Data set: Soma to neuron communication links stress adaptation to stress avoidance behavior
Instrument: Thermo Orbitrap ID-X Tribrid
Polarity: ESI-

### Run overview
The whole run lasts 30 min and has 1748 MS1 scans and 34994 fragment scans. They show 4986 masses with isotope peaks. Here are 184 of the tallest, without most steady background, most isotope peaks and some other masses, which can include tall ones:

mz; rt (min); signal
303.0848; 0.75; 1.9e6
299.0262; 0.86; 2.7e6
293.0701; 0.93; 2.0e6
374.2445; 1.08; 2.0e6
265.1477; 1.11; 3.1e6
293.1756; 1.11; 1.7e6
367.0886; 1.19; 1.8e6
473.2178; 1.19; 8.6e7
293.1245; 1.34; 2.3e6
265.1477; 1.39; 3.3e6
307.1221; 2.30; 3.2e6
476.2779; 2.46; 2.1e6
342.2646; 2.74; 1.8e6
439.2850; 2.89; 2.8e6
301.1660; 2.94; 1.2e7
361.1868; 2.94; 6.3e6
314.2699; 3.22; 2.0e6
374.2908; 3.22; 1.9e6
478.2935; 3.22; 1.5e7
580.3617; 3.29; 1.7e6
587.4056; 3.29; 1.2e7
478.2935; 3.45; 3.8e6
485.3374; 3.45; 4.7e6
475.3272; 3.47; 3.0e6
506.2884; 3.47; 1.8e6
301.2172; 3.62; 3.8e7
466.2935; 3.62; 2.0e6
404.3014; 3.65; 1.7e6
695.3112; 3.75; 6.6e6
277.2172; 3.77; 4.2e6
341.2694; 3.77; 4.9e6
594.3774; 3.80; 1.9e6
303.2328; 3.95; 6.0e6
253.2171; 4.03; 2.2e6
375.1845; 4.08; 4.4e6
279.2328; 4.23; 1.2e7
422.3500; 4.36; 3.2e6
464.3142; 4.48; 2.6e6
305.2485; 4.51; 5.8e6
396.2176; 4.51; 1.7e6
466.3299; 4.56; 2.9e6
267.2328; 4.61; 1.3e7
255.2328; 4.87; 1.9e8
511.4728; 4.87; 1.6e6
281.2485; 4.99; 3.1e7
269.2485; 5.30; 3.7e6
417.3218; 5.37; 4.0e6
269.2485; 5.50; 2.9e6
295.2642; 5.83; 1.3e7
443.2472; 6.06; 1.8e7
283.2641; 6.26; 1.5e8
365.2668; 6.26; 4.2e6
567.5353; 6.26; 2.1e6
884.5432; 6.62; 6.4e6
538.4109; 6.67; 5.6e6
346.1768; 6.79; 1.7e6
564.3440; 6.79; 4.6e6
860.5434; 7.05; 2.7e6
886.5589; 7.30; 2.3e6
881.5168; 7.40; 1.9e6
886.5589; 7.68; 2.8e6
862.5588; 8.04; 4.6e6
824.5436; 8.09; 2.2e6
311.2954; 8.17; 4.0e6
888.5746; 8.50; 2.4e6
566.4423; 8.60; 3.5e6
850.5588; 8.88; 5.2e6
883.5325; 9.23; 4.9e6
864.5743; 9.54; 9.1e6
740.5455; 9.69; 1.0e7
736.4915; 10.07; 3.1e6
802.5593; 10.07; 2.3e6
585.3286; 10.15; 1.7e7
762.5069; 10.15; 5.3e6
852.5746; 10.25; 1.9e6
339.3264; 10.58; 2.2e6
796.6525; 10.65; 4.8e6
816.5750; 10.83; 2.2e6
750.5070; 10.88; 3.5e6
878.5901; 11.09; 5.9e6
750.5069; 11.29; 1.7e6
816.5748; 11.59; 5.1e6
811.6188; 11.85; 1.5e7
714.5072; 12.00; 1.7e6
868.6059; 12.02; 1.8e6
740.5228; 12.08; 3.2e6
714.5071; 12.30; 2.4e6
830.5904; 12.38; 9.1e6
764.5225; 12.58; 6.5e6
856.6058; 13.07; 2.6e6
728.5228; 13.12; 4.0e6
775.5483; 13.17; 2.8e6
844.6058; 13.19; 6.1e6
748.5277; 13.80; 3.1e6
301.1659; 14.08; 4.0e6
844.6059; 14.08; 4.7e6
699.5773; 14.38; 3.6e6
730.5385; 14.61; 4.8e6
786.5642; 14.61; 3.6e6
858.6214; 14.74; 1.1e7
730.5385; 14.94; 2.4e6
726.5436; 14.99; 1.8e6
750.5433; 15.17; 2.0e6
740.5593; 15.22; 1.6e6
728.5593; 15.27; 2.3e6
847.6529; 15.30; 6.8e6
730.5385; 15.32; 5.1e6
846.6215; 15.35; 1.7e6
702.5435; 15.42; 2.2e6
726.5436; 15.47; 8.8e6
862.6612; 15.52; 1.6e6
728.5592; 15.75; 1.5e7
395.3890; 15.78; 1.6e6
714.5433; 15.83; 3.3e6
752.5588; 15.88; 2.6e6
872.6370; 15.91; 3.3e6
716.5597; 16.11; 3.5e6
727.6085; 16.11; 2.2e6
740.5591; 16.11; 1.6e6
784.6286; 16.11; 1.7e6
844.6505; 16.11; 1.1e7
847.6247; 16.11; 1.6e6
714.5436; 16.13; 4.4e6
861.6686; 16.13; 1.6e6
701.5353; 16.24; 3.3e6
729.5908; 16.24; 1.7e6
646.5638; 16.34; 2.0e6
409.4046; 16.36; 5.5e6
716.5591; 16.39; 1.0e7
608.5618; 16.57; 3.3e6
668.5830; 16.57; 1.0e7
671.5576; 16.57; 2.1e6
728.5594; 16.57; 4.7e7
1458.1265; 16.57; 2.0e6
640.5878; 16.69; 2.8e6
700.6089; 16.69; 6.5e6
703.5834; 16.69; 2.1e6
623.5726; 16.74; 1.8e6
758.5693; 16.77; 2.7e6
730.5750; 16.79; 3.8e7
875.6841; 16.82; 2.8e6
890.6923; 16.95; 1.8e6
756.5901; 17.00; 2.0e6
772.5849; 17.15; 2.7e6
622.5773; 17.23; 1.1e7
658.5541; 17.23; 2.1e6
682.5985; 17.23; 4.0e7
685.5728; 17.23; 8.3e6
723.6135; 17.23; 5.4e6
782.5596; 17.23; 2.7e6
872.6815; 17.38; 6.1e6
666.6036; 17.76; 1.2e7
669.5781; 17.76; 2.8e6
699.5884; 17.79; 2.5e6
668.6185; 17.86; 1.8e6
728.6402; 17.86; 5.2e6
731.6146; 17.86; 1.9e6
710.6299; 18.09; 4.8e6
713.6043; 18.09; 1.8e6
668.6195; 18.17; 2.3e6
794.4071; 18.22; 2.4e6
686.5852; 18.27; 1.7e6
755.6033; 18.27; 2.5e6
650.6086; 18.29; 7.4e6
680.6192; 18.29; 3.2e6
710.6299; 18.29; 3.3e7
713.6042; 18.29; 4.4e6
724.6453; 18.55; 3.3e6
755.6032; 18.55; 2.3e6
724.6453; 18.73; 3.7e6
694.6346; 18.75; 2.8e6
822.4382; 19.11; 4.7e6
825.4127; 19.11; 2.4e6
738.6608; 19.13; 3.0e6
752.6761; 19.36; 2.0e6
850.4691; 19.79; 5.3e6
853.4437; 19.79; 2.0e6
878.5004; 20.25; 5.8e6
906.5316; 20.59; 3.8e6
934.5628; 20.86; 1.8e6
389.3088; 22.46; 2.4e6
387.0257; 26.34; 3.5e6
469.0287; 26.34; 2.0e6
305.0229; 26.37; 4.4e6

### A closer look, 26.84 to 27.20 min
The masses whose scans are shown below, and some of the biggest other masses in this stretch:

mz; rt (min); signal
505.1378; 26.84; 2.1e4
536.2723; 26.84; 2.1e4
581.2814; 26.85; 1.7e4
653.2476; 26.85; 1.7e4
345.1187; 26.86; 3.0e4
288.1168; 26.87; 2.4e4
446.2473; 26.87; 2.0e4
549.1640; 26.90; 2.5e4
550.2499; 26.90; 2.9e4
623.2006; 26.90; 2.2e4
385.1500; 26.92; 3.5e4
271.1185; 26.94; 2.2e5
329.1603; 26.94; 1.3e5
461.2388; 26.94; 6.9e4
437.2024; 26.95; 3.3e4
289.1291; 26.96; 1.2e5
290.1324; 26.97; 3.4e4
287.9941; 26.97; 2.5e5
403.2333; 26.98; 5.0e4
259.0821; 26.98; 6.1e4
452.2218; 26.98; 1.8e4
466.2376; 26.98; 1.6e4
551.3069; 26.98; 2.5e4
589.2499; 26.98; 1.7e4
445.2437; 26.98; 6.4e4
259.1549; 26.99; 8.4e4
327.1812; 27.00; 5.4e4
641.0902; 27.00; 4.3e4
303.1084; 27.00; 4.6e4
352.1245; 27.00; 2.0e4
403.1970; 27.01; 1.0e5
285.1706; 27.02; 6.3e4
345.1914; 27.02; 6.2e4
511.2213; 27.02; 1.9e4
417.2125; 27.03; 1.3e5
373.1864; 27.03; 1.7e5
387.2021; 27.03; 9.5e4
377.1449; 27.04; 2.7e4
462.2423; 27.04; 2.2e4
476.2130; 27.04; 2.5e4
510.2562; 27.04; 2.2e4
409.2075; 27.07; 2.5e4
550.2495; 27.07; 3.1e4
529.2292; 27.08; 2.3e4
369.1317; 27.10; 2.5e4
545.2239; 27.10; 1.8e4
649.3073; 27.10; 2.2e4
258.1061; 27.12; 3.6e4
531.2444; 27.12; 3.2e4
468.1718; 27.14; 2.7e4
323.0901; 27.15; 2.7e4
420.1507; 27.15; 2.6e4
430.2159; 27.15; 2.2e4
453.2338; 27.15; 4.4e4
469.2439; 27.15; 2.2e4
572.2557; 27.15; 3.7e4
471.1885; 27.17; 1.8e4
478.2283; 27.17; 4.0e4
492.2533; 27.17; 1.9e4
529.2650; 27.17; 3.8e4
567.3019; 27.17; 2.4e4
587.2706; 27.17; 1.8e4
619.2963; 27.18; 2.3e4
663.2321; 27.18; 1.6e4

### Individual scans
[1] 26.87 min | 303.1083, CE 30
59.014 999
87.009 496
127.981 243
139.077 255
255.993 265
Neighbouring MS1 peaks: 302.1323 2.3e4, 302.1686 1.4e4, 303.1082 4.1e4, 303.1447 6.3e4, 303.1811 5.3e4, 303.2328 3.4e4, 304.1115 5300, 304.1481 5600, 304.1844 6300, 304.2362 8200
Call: Best ion formula, uncertain: C13H19O8-. The spectrum may be mixed.
Assigned peaks:
  m/z 59.014 C2H3O2-
  m/z 87.009 C3H3O3-
  m/z 139.077 C8H11O2-

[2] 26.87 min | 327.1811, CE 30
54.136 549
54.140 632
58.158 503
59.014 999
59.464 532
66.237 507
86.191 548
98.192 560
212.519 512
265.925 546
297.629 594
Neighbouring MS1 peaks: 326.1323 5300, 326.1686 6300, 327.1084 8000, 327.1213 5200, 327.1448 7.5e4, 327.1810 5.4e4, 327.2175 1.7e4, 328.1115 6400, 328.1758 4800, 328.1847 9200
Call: Best ion formula, uncertain: C17H27O6-. This scan alone may not settle the call. Much of the strong signal is not assigned to this ion. The spectrum may be mixed.

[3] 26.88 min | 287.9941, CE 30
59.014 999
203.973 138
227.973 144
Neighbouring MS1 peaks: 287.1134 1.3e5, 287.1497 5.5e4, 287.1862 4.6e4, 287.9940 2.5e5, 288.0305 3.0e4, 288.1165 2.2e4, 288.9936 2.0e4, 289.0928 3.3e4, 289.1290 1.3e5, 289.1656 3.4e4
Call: Precursor loses C2H4O2 to 227.973. Ranked ion formulas (unconfirmed): C8H8N3O5P2-, score 0.62; C6H11NO8PS-, score 0.37. If right, neutral C8H9N3O5P2, [M-H]-. If C8H8N3O5P2-: peaks explained: 227.973 C6H4N3O3P2-, 203.973 C4H4N3O3P2-, 59.014 C2H3O2-. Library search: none.

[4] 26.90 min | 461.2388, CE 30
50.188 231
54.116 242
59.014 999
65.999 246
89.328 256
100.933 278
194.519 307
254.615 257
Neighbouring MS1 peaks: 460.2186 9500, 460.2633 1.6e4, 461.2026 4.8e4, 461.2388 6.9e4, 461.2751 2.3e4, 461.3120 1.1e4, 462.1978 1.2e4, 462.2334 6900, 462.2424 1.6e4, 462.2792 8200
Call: The ion is C22H37O10-. This scan alone may not settle the call. Much of the strong signal is not assigned to this ion. The spectrum may be mixed.

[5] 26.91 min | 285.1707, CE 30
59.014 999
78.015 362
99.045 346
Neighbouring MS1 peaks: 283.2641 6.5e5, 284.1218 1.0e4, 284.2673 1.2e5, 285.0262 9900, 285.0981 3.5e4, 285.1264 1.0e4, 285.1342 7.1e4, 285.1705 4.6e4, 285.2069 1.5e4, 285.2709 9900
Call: Best ion formula, uncertain: C15H25O5-. The spectrum may be mixed.
Assigned peaks:
  m/z 59.014 C2H3O2-
  m/z 99.045 C5H7O2-

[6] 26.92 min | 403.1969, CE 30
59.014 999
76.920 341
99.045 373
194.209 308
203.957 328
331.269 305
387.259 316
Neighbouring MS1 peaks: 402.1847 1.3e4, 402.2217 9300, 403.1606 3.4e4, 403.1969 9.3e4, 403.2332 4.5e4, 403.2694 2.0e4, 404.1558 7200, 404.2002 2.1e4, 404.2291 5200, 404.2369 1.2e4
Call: The ion is C19H31O9-. This scan alone may not settle the call. Much of the strong signal is not assigned to this ion. The spectrum may be mixed.

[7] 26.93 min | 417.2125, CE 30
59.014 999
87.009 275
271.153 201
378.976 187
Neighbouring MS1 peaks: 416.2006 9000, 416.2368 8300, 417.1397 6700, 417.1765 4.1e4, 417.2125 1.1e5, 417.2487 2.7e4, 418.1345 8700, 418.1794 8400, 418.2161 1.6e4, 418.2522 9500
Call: Best ion formula, uncertain: C20H33O9-.
Assigned peaks:
  m/z 59.014 C2H3O2-
  m/z 87.009 C3H3O3-

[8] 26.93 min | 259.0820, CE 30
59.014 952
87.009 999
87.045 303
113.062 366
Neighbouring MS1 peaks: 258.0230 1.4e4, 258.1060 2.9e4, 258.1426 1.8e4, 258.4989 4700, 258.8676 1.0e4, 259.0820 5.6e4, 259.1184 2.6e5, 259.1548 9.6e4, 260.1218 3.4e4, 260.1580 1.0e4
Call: The ion is C11H15O7-.
Assigned peaks:
  m/z 59.014 C2H3O2-
  m/z 87.009 C3H3O3-
  m/z 87.045 C4H7O2-

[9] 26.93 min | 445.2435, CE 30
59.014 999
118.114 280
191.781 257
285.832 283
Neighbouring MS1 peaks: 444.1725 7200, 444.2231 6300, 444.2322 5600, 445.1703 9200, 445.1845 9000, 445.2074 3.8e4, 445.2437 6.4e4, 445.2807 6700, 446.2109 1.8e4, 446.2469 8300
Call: Best ion formula, uncertain: C22H37O9-. This scan alone may not settle the call.
Assigned peaks:
  m/z 59.014 C2H3O2-

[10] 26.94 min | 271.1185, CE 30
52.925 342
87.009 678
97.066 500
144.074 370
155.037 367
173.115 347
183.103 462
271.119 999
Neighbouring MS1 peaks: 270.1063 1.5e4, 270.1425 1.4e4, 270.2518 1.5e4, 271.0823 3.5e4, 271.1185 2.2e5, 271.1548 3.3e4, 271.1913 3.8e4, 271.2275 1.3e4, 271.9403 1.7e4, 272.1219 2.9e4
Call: The ion is C13H19O6-. This scan alone may not settle the call.
Assigned peaks:
  m/z 87.009 C3H3O3-
  m/z 97.066 C6H9O-
  m/z 183.103 C10H15O3-
  m/z 271.119 C13H19O6- (precursor)

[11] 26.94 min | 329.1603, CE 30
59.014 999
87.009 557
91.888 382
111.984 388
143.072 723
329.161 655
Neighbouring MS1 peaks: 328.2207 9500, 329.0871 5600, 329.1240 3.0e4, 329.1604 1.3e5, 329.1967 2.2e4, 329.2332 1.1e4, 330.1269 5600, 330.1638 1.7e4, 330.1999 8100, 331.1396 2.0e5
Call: Best ion formula, uncertain: C16H25O7-.
Assigned peaks:
  m/z 59.014 C2H3O2-
  m/z 87.009 C3H3O3-
  m/z 143.072 C7H11O3-
  m/z 329.161 C16H25O7- (precursor)

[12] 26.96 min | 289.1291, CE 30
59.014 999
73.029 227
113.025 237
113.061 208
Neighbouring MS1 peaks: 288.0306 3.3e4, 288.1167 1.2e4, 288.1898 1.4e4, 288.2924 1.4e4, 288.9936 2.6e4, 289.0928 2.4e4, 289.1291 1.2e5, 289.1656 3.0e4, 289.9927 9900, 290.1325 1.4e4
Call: The ion is C13H21O7-.
Assigned peaks:
  m/z 59.014 C2H3O2-
  m/z 73.029 C3H5O2-
  m/z 113.025 C5H5O3-
  m/z 113.061 C6H9O2-

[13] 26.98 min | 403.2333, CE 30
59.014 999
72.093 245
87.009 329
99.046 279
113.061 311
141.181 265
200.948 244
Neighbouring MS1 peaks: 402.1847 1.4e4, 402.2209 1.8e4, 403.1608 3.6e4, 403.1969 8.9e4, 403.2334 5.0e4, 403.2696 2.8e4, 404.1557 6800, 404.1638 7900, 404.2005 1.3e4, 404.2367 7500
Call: The ion is C20H35O8-.
Assigned peaks:
  m/z 59.014 C2H3O2-
  m/z 87.009 C3H3O3-
  m/z 99.046 C5H7O2-
  m/z 113.061 C6H9O2-

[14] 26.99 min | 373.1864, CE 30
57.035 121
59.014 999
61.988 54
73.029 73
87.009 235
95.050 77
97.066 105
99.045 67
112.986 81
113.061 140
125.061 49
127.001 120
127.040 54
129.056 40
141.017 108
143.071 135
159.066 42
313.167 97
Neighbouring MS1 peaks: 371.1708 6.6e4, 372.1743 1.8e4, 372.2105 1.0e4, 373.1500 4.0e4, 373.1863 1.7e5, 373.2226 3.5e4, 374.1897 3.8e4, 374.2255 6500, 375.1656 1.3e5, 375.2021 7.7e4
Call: The ion is C18H29O8-.
Assigned peaks:
  m/z 57.035 C3H5O-
  m/z 59.014 C2H3O2-
  m/z 73.029 C3H5O2-
  m/z 87.009 C3H3O3-
  m/z 95.050 C6H7O-
  m/z 97.066 C6H9O-
  m/z 99.045 C5H7O2-
  m/z 113.061 C6H9O2-
  m/z 125.061 C7H9O2-
  m/z 127.040 C6H7O3-
  m/z 129.056 C6H9O3-
  m/z 143.071 C7H11O3-
  m/z 159.066 C7H11O4-

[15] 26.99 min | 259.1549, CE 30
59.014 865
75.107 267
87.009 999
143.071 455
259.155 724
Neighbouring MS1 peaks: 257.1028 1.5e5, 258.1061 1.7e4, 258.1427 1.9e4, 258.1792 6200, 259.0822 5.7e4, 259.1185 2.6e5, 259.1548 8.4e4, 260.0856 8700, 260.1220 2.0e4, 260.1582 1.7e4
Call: The ion is C13H23O5-.
Assigned peaks:
  m/z 59.014 C2H3O2-
  m/z 87.009 C3H3O3-
  m/z 143.071 C7H11O3-
  m/z 259.155 C13H23O5- (precursor)

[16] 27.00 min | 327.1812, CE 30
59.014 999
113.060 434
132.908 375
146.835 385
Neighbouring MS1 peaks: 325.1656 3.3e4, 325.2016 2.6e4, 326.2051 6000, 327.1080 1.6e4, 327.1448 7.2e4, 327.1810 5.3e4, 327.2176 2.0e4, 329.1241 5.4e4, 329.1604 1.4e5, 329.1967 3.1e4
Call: The ion is C17H27O6-.
Assigned peaks:
  m/z 59.014 C2H3O2-
  m/z 113.060 C6H9O2-

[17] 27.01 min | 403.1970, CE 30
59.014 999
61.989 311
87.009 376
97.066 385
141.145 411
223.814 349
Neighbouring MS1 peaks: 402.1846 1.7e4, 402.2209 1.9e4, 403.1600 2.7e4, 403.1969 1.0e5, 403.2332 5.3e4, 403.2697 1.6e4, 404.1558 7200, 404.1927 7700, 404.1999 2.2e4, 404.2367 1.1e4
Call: The ion is C19H31O9-.
Assigned peaks:
  m/z 59.014 C2H3O2-
  m/z 87.009 C3H3O3-
  m/z 97.066 C6H9O-

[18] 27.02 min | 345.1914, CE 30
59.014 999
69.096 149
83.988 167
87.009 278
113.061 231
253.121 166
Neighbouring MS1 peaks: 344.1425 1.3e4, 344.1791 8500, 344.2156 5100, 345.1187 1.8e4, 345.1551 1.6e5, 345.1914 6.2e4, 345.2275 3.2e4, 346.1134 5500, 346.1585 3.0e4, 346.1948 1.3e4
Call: The ion is C17H29O7-.
Assigned peaks:
  m/z 59.014 C2H3O2-
  m/z 87.009 C3H3O3-
  m/z 113.061 C6H9O2-

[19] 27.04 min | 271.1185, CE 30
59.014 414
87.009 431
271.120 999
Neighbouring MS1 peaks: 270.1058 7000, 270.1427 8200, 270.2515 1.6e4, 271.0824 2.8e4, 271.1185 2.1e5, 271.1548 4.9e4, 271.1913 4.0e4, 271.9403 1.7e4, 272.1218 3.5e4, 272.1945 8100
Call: The ion is C13H19O6-.
Assigned peaks:
  m/z 59.014 C2H3O2-
  m/z 87.009 C3H3O3-
  m/z 271.120 C13H19O6- (precursor)

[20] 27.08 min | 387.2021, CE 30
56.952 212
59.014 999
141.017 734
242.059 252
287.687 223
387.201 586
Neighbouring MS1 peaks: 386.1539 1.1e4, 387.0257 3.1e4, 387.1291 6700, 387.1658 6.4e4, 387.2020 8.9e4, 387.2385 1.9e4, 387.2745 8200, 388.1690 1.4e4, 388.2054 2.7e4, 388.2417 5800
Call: Best ion formula, uncertain: C19H31O8-. This scan alone may not settle the call. The spectrum may be mixed.

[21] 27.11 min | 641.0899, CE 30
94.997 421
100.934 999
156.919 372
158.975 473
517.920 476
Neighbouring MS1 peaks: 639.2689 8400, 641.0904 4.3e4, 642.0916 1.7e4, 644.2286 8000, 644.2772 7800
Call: Reads as inorganic or metal-containing ion.

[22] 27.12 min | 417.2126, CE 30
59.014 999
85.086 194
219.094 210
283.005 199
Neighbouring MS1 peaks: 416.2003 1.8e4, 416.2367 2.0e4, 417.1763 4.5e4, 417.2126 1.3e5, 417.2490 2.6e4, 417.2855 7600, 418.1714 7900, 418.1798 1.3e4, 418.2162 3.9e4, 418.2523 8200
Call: The ion is C20H33O9-. This scan alone may not settle the call.
Assigned peaks:
  m/z 59.014 C2H3O2-

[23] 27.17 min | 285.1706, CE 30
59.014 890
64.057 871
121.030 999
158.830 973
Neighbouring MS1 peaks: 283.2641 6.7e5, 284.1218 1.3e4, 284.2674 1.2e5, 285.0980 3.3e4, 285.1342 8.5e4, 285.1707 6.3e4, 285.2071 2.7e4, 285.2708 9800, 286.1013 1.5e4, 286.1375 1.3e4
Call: Best ion formula, uncertain: C15H25O5-. This scan alone may not settle the call. The spectrum may be mixed.
Assigned peaks:
  m/z 59.014 C2H3O2-
  m/z 121.030 C7H5O2-

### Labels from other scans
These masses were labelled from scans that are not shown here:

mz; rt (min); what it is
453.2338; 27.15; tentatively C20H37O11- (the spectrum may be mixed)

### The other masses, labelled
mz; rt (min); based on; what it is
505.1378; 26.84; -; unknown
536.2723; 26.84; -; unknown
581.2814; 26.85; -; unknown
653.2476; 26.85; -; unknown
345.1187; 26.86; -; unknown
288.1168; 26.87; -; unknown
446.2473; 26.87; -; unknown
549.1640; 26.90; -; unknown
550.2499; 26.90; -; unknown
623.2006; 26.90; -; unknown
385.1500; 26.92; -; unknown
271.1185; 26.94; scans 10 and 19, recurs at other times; probably C13H19O6- (perhaps background, or a peak's tail)
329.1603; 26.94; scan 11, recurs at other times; tentatively C16H25O7- (perhaps background, or a peak's tail)
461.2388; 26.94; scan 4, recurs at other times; probably C22H37O10- (the spectrum may be mixed) (perhaps background, or a peak's tail)
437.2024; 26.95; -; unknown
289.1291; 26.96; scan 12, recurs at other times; C13H21O7- (perhaps background, or a peak's tail)
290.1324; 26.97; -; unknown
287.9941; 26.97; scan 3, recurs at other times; unknown (perhaps background, or a peak's tail)
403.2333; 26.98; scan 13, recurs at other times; C20H35O8- (perhaps background, or a peak's tail)
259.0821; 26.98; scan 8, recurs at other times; C11H15O7- (perhaps background, or a peak's tail)
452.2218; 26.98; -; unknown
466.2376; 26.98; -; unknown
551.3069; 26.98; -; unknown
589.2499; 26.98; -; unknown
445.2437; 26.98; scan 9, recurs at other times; tentatively C22H37O9- (perhaps background, or a peak's tail)
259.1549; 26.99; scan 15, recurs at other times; C13H23O5- (perhaps background, or a peak's tail)
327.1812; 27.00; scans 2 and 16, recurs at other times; tentatively C17H27O6- (the spectrum may be mixed) (perhaps background, or a peak's tail)
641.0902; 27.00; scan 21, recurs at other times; probably an inorganic or metal-containing ion (perhaps background, or a peak's tail)
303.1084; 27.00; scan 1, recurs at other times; tentatively C13H19O8- (the spectrum may be mixed) (perhaps background, or a peak's tail)
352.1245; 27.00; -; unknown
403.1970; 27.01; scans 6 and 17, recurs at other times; probably C19H31O9- (the spectrum may be mixed) (perhaps background, or a peak's tail)
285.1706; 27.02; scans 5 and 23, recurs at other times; tentatively C15H25O5- (the spectrum may be mixed) (perhaps background, or a peak's tail)
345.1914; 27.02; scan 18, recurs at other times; C17H29O7- (perhaps background, or a peak's tail)
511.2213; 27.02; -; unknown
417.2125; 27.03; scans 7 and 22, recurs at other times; tentatively C20H33O9- (perhaps background, or a peak's tail)
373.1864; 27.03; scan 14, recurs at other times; C18H29O8- (perhaps background, or a peak's tail)
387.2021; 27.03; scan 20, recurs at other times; tentatively C19H31O8- (the spectrum may be mixed) (perhaps background, or a peak's tail)
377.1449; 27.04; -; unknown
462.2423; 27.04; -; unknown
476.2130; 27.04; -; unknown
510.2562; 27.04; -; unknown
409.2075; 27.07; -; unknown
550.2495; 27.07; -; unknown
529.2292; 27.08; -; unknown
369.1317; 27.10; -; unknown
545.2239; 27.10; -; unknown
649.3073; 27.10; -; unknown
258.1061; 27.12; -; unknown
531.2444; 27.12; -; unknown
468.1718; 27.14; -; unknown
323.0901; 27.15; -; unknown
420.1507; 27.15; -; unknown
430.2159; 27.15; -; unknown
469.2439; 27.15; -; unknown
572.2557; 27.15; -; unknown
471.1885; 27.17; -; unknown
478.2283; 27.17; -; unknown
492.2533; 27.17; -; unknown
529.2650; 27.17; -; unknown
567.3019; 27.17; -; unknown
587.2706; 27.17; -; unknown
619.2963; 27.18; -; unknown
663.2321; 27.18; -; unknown